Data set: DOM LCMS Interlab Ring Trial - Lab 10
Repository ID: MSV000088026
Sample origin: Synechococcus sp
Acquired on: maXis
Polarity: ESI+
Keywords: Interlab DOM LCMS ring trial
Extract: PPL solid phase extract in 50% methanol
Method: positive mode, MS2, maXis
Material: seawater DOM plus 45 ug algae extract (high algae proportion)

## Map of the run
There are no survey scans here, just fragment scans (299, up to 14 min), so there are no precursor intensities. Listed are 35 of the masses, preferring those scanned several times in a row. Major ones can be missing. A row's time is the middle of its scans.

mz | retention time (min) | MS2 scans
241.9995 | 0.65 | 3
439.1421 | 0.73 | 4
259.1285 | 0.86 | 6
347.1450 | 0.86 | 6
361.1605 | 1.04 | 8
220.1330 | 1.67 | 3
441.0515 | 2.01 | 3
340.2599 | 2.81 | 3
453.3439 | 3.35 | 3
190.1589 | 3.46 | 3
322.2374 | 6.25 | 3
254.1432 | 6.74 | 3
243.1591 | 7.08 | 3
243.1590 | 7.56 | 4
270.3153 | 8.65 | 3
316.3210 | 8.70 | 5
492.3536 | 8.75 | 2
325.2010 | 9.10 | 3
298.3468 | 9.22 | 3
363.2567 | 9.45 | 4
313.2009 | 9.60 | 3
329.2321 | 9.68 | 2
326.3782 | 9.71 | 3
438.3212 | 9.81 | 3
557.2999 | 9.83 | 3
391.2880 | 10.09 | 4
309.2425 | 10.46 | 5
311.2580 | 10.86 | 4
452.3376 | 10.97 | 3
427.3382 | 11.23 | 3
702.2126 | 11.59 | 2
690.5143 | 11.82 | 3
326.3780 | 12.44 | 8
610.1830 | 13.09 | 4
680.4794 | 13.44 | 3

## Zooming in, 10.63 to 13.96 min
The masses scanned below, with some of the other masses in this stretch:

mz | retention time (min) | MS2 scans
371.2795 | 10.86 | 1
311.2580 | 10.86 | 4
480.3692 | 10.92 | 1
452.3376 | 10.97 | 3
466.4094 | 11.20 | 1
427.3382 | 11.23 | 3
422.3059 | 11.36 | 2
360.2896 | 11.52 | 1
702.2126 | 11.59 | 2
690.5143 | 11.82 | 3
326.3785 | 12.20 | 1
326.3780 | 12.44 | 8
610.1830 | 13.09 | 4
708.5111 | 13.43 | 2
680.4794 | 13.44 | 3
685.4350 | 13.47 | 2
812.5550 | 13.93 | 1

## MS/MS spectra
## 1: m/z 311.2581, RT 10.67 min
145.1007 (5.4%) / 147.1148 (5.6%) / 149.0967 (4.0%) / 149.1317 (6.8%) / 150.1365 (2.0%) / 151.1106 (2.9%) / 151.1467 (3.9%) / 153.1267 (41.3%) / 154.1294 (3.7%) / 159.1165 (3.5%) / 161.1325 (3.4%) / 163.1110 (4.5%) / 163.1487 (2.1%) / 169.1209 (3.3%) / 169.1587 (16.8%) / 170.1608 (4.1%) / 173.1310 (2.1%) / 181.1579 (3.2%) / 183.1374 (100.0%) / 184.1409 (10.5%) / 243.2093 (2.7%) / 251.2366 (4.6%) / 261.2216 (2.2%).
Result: The ion is C19H35O3+. (p = 0.99).
Peak assignments:
145.1007 = C11H13+
149.1317 = C11H17+
153.1267 = C10H17O+
163.1110 = C11H15O+
169.1587 = C11H21O+
183.1374 = C11H19O2+
251.2366 = C17H31O+ (loss of C2H4O2)

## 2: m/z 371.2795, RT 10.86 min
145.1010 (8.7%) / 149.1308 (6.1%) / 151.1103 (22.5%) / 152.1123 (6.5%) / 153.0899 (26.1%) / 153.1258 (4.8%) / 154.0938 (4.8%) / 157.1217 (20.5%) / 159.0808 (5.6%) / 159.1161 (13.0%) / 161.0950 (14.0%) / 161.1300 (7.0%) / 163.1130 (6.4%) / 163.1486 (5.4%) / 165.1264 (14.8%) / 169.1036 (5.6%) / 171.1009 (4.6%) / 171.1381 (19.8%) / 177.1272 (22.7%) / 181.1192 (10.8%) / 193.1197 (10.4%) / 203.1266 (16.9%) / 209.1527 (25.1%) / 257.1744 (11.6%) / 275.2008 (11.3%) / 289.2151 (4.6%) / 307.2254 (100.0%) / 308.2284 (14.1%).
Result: Best ion formula, uncertain: C21H39O5+. (p = 0.64).
Peak assignments:
145.1010 = C11H13+
151.1103 = C10H15O+
153.0899 = C9H13O2+
157.1217 = C9H17O2+
159.0808 = C11H11O+
159.1161 = C12H15+
161.0950 = C11H13O+
165.1264 = C11H17O+
171.1009 = C9H15O3+
171.1381 = C10H19O2+
177.1272 = C12H17O+
203.1266 = C10H19O4+
209.1527 = C13H21O2+
257.1744 = C14H25O4+
275.2008 = C18H27O2+
289.2151 = C19H29O2+
307.2254 = C19H31O3+

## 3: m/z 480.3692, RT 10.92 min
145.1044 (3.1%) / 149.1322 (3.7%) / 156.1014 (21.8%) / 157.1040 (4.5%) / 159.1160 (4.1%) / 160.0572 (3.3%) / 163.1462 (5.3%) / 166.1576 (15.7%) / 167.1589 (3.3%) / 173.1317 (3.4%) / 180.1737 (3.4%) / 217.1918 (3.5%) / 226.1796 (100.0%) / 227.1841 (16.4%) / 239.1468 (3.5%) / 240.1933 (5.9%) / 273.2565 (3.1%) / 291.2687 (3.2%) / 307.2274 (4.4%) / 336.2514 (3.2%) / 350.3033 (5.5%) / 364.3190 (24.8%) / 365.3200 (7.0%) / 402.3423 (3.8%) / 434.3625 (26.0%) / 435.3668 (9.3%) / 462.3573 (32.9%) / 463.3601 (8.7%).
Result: The ion is C28H50NO5+. (p = 0.97).
Peak assignments:
156.1014 = C8H14NO2+
159.1160 = C12H15+
166.1576 = C11H20N+
226.1796 = C13H24NO2+
350.3033 = C22H40NO2+
364.3190 = C23H42NO2+
434.3625 = C27H48NO3+ (loss of CH2O2)
462.3573 = C28H48NO4+ (loss of H2O)

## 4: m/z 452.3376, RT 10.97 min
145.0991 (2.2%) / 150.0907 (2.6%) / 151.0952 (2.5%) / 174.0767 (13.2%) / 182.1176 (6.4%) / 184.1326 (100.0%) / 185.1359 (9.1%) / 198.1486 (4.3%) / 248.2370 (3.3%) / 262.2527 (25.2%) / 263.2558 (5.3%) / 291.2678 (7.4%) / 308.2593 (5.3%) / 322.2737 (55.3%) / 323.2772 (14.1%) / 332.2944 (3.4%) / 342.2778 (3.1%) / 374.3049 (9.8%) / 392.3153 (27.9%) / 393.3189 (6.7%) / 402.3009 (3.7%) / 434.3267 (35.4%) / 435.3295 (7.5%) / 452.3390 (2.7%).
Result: C26H46NO5+; most likely C26H45NO5 as [M+H]+. No structure assigned. (p = 0.86).
Peak assignments:
182.1176 = C10H16NO2+
184.1326 = C10H18NO2+
198.1486 = C11H20NO2+
262.2527 = C18H32N+
291.2678 = C20H35O+
322.2737 = C20H36NO2+
374.3049 = C24H40NO2+ (loss of C2H6O3)
392.3153 = C24H42NO3+ (loss of C2H4O2)
434.3267 = C26H44NO4+ (loss of H2O)
452.3390 = precursor

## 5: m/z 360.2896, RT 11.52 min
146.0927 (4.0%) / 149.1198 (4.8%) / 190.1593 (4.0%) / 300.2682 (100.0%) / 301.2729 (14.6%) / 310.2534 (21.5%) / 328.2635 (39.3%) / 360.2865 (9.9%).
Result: The ion is C23H38NO2+. (p = 0.99).
Peak assignments:
190.1593 = C13H20N+
300.2682 = C21H34N+ (loss of C2H4O2)
310.2534 = C22H32N+
328.2635 = C22H34NO+ (loss of CH4O)
360.2865 = precursor

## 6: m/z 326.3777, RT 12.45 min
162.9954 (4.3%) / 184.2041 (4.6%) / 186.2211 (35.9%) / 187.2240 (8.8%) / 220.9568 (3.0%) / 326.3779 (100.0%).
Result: The ion is C22H48N+. (p = 1.00). Likely class: Organonitrogen compounds.
Peak assignments:
186.2211 = C12H28N+
326.3779 = precursor

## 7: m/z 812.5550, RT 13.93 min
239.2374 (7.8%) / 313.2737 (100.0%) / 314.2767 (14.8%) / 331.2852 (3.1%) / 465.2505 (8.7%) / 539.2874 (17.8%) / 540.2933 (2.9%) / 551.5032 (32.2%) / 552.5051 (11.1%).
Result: [M+NH4]+ of SQDG 16:0_16:0, C41H78O12S (rule-based lipid annotation).
Peak assignments:
239.2374 = C16H31O+
313.2737 = C19H37O3+
465.2505 = C22H41O8S+
539.2874 = C25H47O10S+
551.5032 = C35H67O4+

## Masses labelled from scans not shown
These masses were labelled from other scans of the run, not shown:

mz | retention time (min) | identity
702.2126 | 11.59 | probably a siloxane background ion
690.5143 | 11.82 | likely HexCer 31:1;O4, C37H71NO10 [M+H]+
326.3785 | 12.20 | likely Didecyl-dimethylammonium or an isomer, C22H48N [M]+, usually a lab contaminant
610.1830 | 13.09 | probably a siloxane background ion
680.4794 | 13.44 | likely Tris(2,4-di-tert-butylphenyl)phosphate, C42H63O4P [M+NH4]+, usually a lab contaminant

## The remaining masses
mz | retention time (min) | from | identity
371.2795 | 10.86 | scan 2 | tentatively C21H39O5+
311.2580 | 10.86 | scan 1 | C19H35O3+
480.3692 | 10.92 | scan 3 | C28H50NO5+
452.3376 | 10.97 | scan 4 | probably C26H45NO5 [M+H]+
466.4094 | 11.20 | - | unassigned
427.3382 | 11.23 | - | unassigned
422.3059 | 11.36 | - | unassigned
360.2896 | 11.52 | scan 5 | C23H38NO2+
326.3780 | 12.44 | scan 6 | C22H48N+
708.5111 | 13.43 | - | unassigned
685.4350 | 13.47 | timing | probably [M+Na]+ of the molecule that gives 680.4794 (likely Tris(2,4-di-tert-butylphenyl)phosphate), usually a lab contaminant
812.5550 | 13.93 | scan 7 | SQDG 16:0_16:0, C41H78O12S [M+NH4]+

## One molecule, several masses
- At 13.44 min, 2 masses probably come from one molecule, likely Tris(2,4-di-tert-butylphenyl)phosphate (C42H63O4P), usually a lab contaminant: 680.4794 [M+NH4]+ and 685.4350 [M+Na]+.